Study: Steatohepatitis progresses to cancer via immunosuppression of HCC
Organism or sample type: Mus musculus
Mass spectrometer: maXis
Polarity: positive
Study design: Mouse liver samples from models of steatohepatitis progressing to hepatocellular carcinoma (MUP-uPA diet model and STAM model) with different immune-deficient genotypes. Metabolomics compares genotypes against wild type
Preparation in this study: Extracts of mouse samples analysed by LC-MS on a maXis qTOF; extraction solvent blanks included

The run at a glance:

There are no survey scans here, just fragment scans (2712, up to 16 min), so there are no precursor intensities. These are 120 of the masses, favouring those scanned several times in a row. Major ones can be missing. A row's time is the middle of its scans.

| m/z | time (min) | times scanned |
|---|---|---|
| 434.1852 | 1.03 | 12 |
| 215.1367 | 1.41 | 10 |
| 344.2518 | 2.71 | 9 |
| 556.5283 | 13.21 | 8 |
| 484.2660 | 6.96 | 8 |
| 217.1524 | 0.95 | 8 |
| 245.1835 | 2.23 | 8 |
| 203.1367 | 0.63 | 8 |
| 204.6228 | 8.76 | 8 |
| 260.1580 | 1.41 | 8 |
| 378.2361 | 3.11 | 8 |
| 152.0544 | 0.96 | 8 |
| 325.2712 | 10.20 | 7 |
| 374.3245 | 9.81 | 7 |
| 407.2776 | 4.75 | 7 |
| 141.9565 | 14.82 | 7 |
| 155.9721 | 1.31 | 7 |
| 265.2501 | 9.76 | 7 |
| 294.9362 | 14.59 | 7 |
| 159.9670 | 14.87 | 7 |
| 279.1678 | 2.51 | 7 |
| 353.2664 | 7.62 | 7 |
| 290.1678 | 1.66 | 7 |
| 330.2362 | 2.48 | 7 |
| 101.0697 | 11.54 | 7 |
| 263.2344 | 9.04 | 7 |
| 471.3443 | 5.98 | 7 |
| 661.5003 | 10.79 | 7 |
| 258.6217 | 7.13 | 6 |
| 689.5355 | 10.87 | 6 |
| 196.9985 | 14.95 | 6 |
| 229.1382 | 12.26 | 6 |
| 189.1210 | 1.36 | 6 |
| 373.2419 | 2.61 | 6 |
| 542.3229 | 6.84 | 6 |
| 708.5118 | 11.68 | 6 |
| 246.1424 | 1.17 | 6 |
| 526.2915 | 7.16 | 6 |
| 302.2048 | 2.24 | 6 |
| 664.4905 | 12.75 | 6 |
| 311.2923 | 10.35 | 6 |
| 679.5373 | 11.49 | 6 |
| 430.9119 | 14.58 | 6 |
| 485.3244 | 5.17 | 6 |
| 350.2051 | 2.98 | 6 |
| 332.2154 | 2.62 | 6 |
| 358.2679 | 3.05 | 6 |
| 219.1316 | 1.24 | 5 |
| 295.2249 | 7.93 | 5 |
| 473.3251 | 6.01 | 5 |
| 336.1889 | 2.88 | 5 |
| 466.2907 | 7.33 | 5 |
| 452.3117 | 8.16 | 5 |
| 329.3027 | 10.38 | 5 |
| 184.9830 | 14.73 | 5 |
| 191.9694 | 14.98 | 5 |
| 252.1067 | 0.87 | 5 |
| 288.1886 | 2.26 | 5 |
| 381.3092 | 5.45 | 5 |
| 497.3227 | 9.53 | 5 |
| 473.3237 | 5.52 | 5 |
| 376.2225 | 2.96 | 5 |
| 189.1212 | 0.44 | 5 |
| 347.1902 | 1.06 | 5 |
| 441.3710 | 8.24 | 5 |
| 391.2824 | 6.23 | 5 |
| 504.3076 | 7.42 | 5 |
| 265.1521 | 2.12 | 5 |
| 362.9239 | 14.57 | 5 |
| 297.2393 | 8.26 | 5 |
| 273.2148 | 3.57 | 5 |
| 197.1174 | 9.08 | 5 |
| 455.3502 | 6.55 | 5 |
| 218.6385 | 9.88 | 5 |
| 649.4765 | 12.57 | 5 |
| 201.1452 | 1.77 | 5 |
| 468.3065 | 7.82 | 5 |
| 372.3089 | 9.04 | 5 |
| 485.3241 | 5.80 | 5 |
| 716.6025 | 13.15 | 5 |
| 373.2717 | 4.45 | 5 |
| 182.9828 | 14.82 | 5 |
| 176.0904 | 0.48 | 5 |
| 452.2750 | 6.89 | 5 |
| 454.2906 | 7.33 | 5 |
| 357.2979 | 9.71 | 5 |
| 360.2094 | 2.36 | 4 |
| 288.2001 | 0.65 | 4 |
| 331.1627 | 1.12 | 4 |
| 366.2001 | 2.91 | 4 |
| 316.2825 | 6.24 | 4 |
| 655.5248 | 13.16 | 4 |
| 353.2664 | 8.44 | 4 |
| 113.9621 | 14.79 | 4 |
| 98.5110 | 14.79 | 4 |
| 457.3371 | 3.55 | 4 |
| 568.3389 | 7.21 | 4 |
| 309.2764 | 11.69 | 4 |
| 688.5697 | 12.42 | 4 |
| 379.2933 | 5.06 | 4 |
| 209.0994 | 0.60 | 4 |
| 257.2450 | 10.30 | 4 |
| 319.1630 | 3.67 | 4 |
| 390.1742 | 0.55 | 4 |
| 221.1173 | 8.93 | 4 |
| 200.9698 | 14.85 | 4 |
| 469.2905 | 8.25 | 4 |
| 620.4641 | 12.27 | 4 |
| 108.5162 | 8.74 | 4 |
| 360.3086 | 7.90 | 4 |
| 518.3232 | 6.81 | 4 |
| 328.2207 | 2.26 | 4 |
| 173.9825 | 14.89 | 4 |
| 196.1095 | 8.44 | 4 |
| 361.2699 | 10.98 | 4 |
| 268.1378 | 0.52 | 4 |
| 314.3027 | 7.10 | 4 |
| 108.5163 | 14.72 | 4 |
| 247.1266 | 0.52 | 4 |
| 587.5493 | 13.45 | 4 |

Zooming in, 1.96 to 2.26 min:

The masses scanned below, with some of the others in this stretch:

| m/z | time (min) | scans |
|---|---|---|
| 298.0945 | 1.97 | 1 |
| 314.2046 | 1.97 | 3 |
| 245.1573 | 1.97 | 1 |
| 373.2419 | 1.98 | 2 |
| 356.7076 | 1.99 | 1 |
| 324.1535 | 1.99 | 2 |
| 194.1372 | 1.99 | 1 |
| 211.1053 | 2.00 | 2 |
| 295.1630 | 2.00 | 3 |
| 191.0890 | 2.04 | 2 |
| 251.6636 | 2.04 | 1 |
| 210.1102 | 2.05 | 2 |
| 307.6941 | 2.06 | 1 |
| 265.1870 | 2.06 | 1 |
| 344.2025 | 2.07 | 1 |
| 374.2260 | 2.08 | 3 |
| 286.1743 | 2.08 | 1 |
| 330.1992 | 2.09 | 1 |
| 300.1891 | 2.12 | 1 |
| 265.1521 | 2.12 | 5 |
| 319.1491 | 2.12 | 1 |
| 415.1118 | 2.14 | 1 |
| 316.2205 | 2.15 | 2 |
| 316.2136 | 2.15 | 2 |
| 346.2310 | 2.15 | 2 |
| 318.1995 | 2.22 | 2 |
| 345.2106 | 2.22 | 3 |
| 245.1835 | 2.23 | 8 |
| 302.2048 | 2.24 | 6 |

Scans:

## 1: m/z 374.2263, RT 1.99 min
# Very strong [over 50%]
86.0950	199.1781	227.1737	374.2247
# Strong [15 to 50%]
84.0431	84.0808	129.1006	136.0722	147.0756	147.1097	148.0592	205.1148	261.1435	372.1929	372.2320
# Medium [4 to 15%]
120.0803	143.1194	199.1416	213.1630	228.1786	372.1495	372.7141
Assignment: Ion C17H32N3O6+, likely [M+H]+ of C17H31N3O6; structure open. Confidence 0.94.
Peaks:
  84.0431 C4H6NO+
  84.0808 C5H10N+
  86.0950 C5H12N+
  120.0803 C8H10N+
  129.1006 C6H13N2O+
  147.0756 C5H11N2O3+
  148.0592 C5H10NO4+
  199.1416 C10H19N2O2+
  199.1781 C11H23N2O+
  205.1148 C8H17N2O4+
  213.1630 C16H21+
  227.1737 C12H23N2O2+
  374.2247 precursor
Candidates for C17H31N3O6 [M+H]+, with the chance of each:
  Leu-Leu-Glu, CC(C)CC(N)C(=O)NC(CC(C)C)C(=O)NC(CCC(=O)O)C(=O)O 0.09
  Ile-Ile-Glu, CCC(C)C(N)C(=O)NC(C(=O)NC(CCC(=O)O)C(=O)O)C(C)CC 0.05
  Leu-Ile-Glu, CCC(C)C(NC(=O)C(N)CC(C)C)C(=O)NC(CCC(=O)O)C(=O)O 0.04
  Ile-Leu-Glu, CCC(C)C(N)C(=O)NC(CC(C)C)C(=O)NC(CCC(=O)O)C(=O)O 0.04
  something else 0.78

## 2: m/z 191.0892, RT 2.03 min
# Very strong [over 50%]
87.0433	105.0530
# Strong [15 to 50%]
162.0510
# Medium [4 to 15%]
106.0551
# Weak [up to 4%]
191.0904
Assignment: By mass alone: 105.0530 C4H9O3+, 87.0433 C4H7O2+. Tentative formulas, best first: C8H15O5+, score 0.20.

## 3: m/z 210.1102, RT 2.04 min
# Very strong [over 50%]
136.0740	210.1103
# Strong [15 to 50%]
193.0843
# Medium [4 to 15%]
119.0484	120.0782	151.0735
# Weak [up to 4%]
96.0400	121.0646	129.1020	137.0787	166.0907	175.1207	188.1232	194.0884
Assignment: [M+H]+ of C11H15NO3, probably Tyrosine ethyl ester, CCOC(=O)C(N)Cc1ccc(O)cc1. Confidence 0.78. Class: Carboxylic acids and derivatives.
Peaks:
  119.0484 C8H7O+
  120.0782 C8H10N+ phenylalanine immonium
  136.0740 C8H10NO+ tyrosine immonium
  151.0735 C9H11O2+
  193.0843 C11H13O3+
  210.1103 precursor
Candidates for C11H15NO3 [M+H]+, with the chance of each:
  Tyrosine ethyl ester, CCOC(=O)C(N)Cc1ccc(O)cc1 0.78
  something else 0.22

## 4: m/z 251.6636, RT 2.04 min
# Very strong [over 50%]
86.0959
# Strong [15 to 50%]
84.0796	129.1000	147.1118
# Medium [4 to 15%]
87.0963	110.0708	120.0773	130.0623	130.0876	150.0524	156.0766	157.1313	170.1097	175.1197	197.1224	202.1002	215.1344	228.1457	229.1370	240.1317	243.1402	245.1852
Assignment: Unassigned.

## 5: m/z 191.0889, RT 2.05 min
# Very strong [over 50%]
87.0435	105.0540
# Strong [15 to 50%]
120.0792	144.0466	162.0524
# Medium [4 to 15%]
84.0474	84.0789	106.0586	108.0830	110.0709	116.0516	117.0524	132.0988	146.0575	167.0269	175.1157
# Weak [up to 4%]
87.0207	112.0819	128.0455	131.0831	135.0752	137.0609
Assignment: By mass alone: 117.0524 C5H9O3+, 87.0435 C4H7O2+.

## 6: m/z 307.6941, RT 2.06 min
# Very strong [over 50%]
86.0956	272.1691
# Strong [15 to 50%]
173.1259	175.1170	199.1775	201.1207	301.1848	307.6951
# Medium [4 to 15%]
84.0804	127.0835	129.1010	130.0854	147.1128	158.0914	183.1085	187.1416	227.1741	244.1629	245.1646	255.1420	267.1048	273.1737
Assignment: By mass alone: 86.0956 C5H12N+, 84.0804 C5H10N+.

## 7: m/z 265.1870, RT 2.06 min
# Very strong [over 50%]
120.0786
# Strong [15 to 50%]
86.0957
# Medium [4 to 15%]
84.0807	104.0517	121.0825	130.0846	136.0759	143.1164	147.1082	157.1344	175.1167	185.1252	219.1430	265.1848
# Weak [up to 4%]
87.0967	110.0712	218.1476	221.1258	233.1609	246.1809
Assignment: Best ion formula, uncertain: C15H25N2O2+. A better scan would help confirm this. Confidence 0.75.
Peaks:
  84.0807 C5H10N+
  86.0957 C5H12N+
  120.0786 C8H10N+
  130.0846 C6H12NO2+
  136.0759 C8H10NO+
  143.1164 C7H15N2O+
  185.1252 C9H17N2O2+

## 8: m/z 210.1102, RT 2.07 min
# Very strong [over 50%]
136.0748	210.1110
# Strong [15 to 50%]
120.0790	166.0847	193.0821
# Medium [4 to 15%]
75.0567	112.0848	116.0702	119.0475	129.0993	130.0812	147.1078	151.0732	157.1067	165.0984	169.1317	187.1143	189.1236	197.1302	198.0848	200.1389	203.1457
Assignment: Best ion formula, uncertain: C11H16NO3+.

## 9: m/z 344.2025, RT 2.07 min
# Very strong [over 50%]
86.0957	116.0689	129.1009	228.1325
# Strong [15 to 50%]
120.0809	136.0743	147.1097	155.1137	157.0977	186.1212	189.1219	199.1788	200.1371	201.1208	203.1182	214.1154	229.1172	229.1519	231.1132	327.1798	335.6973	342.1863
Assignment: By mass alone: 116.0689 C5H10NO2+, 86.0957 C5H12N+.

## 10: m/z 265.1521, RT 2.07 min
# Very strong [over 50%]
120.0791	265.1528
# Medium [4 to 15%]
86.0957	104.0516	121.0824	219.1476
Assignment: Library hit: Phenylalanylvaline; C14H20N2O3; [M+H]+; CC(C)C(NC(=O)C(N)Cc1ccccc1)C(=O)O. No standard was run, so an isomer is possible. Compound class: Carboxylic acids and derivatives.
Peaks:
  86.0957 C5H12N+
  120.0791 C8H10N+ phenylalanine immonium
  219.1476 C13H19N2O+
  265.1528 precursor

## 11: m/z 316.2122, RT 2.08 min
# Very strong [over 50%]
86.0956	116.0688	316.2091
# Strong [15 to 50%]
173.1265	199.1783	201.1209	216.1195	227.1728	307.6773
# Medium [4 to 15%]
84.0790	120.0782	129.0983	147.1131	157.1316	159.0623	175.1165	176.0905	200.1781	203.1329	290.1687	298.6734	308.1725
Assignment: Best ion formula, uncertain: C16H30NO5+. A better scan would help confirm this. Confidence 0.72.
Peaks:
  84.0790 C5H10N+
  86.0956 C5H12N+
  116.0688 C5H10NO2+
  120.0782 C8H10N+
  159.0623 C7H11O4+
  176.0905 C7H14NO4+
  216.1195 C10H18NO4+
  316.2091 precursor
Candidates for C16H29NO5 [M+H]+, with the chance of each:
  COC(=O)CCC(=O)OCCN1C(C)(C)CC(O)CC1(C)C 0.28
  C=C(CC(=O)OC)OOCCN1C(C)(C)CC(O)CC1(C)C 0.06
  something else 0.66

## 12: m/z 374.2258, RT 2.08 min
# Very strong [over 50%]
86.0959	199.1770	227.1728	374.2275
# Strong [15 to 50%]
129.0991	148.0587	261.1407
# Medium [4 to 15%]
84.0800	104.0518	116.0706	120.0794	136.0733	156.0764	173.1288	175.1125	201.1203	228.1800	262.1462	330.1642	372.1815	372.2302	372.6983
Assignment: Ion C17H32N3O6+, likely [M+H]+ of C17H31N3O6; structure open. Confidence 0.96.
Peaks:
  84.0800 C5H10N+
  86.0959 C5H12N+
  116.0706 C5H10NO2+
  120.0794 C8H10N+
  136.0733 C8H10NO+
  148.0587 C5H10NO4+
  199.1770 C11H23N2O+
  201.1203 C9H17N2O3+
  227.1728 C12H23N2O2+
  261.1407 C11H21N2O5+
  330.1642 C14H24N3O6+
  374.2275 precursor
Candidates for C17H31N3O6 [M+H]+, with the chance of each:
  Leu-Leu-Glu, CC(C)CC(N)C(=O)NC(CC(C)C)C(=O)NC(CCC(=O)O)C(=O)O 0.09
  Ile-Ile-Glu, CCC(C)C(N)C(=O)NC(C(=O)NC(CCC(=O)O)C(=O)O)C(C)CC 0.05
  Leu-Ile-Glu, CCC(C)C(NC(=O)C(N)CC(C)C)C(=O)NC(CCC(=O)O)C(=O)O 0.04
  Ile-Leu-Glu, CCC(C)C(N)C(=O)NC(CC(C)C)C(=O)NC(CCC(=O)O)C(=O)O 0.04
  something else 0.78

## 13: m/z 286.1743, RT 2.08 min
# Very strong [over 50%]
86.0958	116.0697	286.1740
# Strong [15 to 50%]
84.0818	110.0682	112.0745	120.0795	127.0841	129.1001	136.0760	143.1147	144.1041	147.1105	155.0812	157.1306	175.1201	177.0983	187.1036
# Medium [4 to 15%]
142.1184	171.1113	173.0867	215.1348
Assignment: Ion C13H24N3O4+, likely [M+H]+ of C13H23N3O4; structure open. Confidence 0.83. Class: Carboxylic acids and derivatives.
Peaks:
  86.0958 C5H12N+
  112.0745 C6H10NO+
  116.0697 C5H10NO2+
  120.0795 C8H10N+
  127.0841 C6H11N2O+
  129.1001 C6H13N2O+
  136.0760 C8H10NO+
  147.1105 C6H15N2O2+
  155.0812 C7H11N2O2+
  157.1306 C8H17N2O+
  171.1113 C8H15N2O2+
  175.1201 C11H15N2+
  286.1740 precursor
Candidates for C13H23N3O4 [M+H]+, with the chance of each:
  CC(C)CC(N)C(=O)NCC(=O)N1CCCC1C(=O)O 0.31
  Ile-Gly-Pro, CCC(C)C(N)C(=O)NCC(=O)N1CCCC1C(=O)O 0.11
  Gly-Leu-Pro, CC(C)CC(NC(=O)CN)C(=O)N1CCCC1C(=O)O 0.10
  Gly-Ile-Pro, CCC(C)C(NC(=O)CN)C(=O)N1CCCC1C(=O)O 0.09
  something else 0.39

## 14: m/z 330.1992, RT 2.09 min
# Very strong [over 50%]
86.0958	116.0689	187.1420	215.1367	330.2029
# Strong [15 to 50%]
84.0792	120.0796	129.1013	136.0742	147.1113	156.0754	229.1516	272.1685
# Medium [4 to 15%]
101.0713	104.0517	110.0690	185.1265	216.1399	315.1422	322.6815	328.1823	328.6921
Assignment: Best ion formula, uncertain: C15H28N3O5+. Confidence 0.80. Class: Carboxylic acids and derivatives.
Peaks:
  84.0792 C5H10N+
  86.0958 C5H12N+
  101.0713 C4H9N2O+
  110.0690 C5H8N3+
  116.0689 C5H10NO2+
  120.0796 C8H10N+
  129.1013 C6H13N2O+
  136.0742 C8H10NO+
  147.1113 C6H15N2O2+
  156.0754 C6H10N3O2+
  185.1265 C9H17N2O2+
  187.1420 C9H19N2O2+
  215.1367 C10H19N2O3+
  229.1516 C11H21N2O3+
  330.2029 precursor
Candidates for C15H27N3O5 [M+H]+, with the chance of each:
  Thr-Ile-Pro, CCC(C)C(NC(=O)C(N)C(C)O)C(=O)N1CCCC1C(=O)O 0.14
  Thr-Leu-Pro, CC(C)CC(NC(=O)C(N)C(C)O)C(=O)N1CCCC1C(=O)O 0.13
  Ile-Thr-Pro, CCC(C)C(N)C(=O)NC(C(=O)N1CCCC1C(=O)O)C(C)O 0.10
  Leu-Thr-Pro, CC(C)CC(N)C(=O)NC(C(=O)N1CCCC1C(=O)O)C(C)O 0.08
  something else 0.55

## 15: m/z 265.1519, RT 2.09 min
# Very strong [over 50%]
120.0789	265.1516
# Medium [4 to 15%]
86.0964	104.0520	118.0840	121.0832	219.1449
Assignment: Best ion formula, uncertain: C14H21N2O3+. Confidence 0.74.
Peaks:
  86.0964 C5H12N+
  118.0840 C5H12NO2+
  120.0789 C8H10N+
  219.1449 C13H19N2O+
  265.1516 precursor
Candidates for C14H20N2O3 [M+H]+, with the chance of each:
  Phenylalanylvaline, CC(C)C(NC(=O)C(N)Cc1ccccc1)C(=O)O 0.19
  something else 0.81

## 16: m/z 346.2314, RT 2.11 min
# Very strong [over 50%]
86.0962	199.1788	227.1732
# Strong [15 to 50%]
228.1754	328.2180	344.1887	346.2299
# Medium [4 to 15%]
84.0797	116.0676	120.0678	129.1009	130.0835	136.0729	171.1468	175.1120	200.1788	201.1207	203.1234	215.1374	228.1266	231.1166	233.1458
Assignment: Best ion formula, uncertain: C16H32N3O5+. Confidence 0.76.
Peaks:
  84.0797 C5H10N+
  86.0962 C5H12N+
  129.1009 C6H13N2O+
  130.0835 C6H12NO2+
  136.0729 C8H10NO+
  171.1468 C9H19N2O+
  199.1788 C11H23N2O+
  201.1207 C9H17N2O3+
  215.1374 C10H19N2O3+
  227.1732 C12H23N2O2+
  233.1458 C10H21N2O4+
  328.2180 C16H30N3O4+
  346.2299 precursor

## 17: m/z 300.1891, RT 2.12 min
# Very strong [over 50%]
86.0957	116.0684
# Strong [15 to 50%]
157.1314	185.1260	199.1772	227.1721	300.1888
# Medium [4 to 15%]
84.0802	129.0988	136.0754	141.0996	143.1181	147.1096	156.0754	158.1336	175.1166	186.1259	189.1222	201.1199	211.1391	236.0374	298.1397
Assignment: Ion C14H26N3O4+, likely [M+H]+ of C14H25N3O4; structure open. Confidence 0.91. Class: Carboxylic acids and derivatives.
Peaks:
  84.0802 C5H10N+
  86.0957 C5H12N+
  116.0684 C5H10NO2+
  136.0754 C8H10NO+
  141.0996 C7H13N2O+
  143.1181 C7H15N2O+
  156.0754 C6H10N3O2+
  157.1314 C8H17N2O+
  185.1260 C9H17N2O2+
  186.1259 C13H16N+
  189.1222 C8H17N2O3+
  199.1772 C11H23N2O+
  201.1199 C9H17N2O3+
  227.1721 C12H23N2O2+
  300.1888 precursor
Candidates for C14H25N3O4 [M+H]+, with the chance of each:
  Ala-Ile-Pro, CCC(C)C(NC(=O)C(C)N)C(=O)N1CCCC1C(=O)O 0.11
  Ala-Leu-Pro, CC(C)CC(NC(=O)C(C)N)C(=O)N1CCCC1C(=O)O 0.09
  something else 0.80

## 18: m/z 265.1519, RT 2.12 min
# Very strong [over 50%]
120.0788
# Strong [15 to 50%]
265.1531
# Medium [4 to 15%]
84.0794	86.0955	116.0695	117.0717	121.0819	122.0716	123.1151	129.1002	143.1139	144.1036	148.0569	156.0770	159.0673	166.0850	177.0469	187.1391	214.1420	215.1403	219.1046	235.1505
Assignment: Ion C14H21N2O3+, likely [M+H]+ of C14H20N2O3; structure open. Confidence 0.83. Class: Carboxylic acids and derivatives.
Peaks:
  84.0794 C5H10N+
  86.0955 C5H12N+
  116.0695 C5H10NO2+
  120.0788 C8H10N+
  123.1151 C9H15+
  129.1002 C6H13N2O+
  166.0850 C9H12NO2+
  265.1531 precursor

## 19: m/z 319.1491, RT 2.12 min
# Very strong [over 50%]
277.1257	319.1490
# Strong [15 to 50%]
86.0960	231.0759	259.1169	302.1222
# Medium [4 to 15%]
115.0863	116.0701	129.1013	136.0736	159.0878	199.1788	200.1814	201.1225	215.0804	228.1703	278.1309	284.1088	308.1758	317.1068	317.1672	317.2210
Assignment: Best ion formula, uncertain: C14H19N6O3+. A better scan would help confirm this. Confidence 0.74.
Peaks:
  86.0960 C5H12N+
  115.0863 C5H11N2O+
  116.0701 C5H10NO2+
  129.1013 C6H13N2O+
  136.0736 C8H10NO+
  215.0804 C12H11N2O2+
  231.0759 C12H11N2O3+
  259.1169 C13H15N4O2+
  277.1257 C13H17N4O3+
  284.1088 C14H14N5O2+
  302.1222 C14H16N5O3+
  319.1490 precursor

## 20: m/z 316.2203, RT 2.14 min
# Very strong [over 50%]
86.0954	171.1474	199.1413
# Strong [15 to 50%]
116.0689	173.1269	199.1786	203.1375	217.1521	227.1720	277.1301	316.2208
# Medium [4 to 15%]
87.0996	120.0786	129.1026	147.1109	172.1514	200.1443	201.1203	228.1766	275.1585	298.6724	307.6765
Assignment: Ion C15H30N3O4+, likely [M+H]+ of C15H29N3O4; structure open. Confidence 0.95.
Peaks:
  86.0954 C5H12N+
  116.0689 C5H10NO2+
  120.0786 C8H10N+
  129.1026 C6H13N2O+
  147.1109 C6H15N2O2+
  171.1474 C9H19N2O+
  173.1269 C8H17N2O2+
  199.1413 C10H19N2O2+
  199.1786 C11H23N2O+
  201.1203 C9H17N2O3+
  203.1375 C9H19N2O3+
  217.1521 C10H21N2O3+
  227.1720 C12H23N2O2+
  316.2208 precursor

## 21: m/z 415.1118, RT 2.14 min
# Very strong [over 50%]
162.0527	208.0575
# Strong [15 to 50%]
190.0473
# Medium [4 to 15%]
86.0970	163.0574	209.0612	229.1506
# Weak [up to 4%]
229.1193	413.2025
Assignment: Best ion formula, uncertain: C20H19N2O8+. Confidence 0.71.
Peaks:
  162.0527 C9H8NO2+
  190.0473 C10H8NO3+
  208.0575 C10H10NO4+

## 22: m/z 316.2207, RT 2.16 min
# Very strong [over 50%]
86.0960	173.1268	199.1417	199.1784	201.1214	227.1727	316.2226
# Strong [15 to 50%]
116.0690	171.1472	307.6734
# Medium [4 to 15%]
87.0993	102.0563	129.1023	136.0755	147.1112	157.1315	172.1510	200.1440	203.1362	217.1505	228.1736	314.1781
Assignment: Ion C15H30N3O4+, likely [M+H]+ of C15H29N3O4; structure open. Confidence 0.95.
Peaks:
  86.0960 C5H12N+
  116.0690 C5H10NO2+
  129.1023 C6H13N2O+
  136.0755 C8H10NO+
  147.1112 C6H15N2O2+
  157.1315 C8H17N2O+
  171.1472 C9H19N2O+
  173.1268 C8H17N2O2+
  199.1417 C10H19N2O2+
  199.1784 C11H23N2O+
  201.1214 C9H17N2O3+
  203.1362 C9H19N2O3+
  217.1505 C10H21N2O3+
  227.1727 C12H23N2O2+
  316.2226 precursor

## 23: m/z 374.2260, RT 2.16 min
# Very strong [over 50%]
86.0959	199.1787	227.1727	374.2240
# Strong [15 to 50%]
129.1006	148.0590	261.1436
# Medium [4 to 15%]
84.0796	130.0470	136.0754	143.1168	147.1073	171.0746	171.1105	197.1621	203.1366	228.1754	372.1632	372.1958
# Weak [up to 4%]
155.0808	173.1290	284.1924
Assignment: Tentatively Ile-Ile-Glu, CCC(C)C(N)C(=O)NC(C(=O)NC(CCC(=O)O)C(=O)O)C(C)CC or a related isomer (C17H31N3O6, [M+H]+). Confidence 0.51.
Peaks:
  84.0796 C5H10N+
  86.0959 C5H12N+
  129.1006 C6H13N2O+
  136.0754 C8H10NO+
  143.1168 C7H15N2O+
  148.0590 C5H10NO4+
  171.0746 C7H11N2O3+
  171.1105 C8H15N2O2+
  197.1621 C11H21N2O+
  199.1787 C11H23N2O+
  203.1366 C9H19N2O3+
  227.1727 C12H23N2O2+
  374.2240 precursor
Candidates for C17H31N3O6 [M+H]+, with the chance of each:
  Ile-Ile-Glu, CCC(C)C(N)C(=O)NC(C(=O)NC(CCC(=O)O)C(=O)O)C(C)CC 0.16
  Leu-Leu-Glu, CC(C)CC(N)C(=O)NC(CC(C)C)C(=O)NC(CCC(=O)O)C(=O)O 0.10
  Ile-Leu-Glu, CCC(C)C(N)C(=O)NC(CC(C)C)C(=O)NC(CCC(=O)O)C(=O)O 0.07
  Leu-Ile-Glu, CCC(C)C(NC(=O)C(N)CC(C)C)C(=O)NC(CCC(=O)O)C(=O)O 0.05
  something else 0.62

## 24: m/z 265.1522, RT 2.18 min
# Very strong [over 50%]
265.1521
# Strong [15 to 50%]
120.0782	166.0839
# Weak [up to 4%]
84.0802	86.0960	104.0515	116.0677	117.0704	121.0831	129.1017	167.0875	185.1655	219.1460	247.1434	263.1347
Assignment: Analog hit: Glycyl-L-phenylalanine | NCC(=O)NC(Cc1ccccc1)C(=O)O | [M+H]+ | delta +42.0470 | +C3H6. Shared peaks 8, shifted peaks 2. So [M+H]+ of C14H20N2O3. The scaffold is a hypothesis.
Peaks:
  84.0802 C5H10N+
  86.0960 C5H12N+
  120.0782 C8H10N+
  129.1017 C6H13N2O+
  166.0839 C9H12NO2+
  219.1460 C13H19N2O+
  247.1434 C14H19N2O2+
  265.1521 precursor

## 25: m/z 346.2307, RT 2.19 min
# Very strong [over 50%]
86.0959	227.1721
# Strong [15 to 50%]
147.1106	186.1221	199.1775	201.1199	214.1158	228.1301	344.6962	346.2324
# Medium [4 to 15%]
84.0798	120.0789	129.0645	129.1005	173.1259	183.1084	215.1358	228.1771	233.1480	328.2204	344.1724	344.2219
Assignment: Ion C16H32N3O5+, likely [M+H]+ of C16H31N3O5; structure open. Confidence 0.96. Class: Polypeptides.
Peaks:
  84.0798 C5H10N+
  86.0959 C5H12N+
  120.0789 C8H10N+
  129.0645 C5H9N2O2+
  129.1005 C6H13N2O+
  147.1106 C6H15N2O2+
  173.1259 C8H17N2O2+
  186.1221 C8H16N3O2+
  199.1775 C11H23N2O+
  201.1199 C9H17N2O3+
  214.1158 C9H16N3O3+
  215.1358 C10H19N2O3+
  227.1721 C12H23N2O2+
  228.1301 C10H18N3O3+
  233.1480 C10H21N2O4+
  328.2204 C16H30N3O4+
  346.2324 precursor

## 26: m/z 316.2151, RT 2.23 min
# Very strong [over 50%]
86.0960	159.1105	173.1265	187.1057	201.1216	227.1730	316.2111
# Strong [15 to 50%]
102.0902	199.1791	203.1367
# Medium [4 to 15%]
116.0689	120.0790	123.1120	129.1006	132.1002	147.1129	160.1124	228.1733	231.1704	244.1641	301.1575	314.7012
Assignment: By mass alone: 116.0689 C5H10NO2+, 86.0960 C5H12N+.

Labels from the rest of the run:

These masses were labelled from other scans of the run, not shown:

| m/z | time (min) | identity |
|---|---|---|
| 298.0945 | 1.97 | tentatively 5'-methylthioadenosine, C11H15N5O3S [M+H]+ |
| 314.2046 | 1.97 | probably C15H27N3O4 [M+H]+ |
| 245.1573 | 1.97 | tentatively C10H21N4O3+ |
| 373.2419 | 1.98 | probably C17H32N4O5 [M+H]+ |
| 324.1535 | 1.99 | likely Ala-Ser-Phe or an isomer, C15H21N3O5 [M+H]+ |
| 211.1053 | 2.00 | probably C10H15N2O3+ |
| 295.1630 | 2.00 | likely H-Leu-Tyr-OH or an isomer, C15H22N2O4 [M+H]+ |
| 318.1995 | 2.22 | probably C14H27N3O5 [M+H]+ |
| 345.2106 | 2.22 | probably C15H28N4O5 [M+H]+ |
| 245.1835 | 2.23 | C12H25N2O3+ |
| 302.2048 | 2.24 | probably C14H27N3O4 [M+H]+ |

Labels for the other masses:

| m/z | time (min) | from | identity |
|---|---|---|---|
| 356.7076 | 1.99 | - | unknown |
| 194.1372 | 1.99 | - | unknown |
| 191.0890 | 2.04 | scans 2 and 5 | unknown |
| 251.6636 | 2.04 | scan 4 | unknown |
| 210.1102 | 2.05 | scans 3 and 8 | likely Tyrosine ethyl ester, C11H15NO3 [M+H]+ |
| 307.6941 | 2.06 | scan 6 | unknown |
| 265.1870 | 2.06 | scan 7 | tentatively C15H25N2O2+ |
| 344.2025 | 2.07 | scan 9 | unknown |
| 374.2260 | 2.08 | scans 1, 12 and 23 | tentatively Ile-Ile-Glu or an isomer, C17H31N3O6 [M+H]+ |
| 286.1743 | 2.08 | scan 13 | probably C13H23N3O4 [M+H]+ |
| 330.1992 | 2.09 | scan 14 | tentatively C15H28N3O5+ |
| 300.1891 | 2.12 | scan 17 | probably C14H25N3O4 [M+H]+ |
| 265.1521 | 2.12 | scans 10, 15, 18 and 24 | putatively Phenylalanylvaline, C14H20N2O3 [M+H]+ |
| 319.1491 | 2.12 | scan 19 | tentatively C14H19N6O3+ |
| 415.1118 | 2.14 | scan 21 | tentatively C20H19N2O8+ |
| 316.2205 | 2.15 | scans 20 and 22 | probably C15H29N3O4 [M+H]+ |
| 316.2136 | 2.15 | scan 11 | tentatively C16H30NO5+ |
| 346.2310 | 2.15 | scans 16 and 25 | probably C16H31N3O5 [M+H]+ |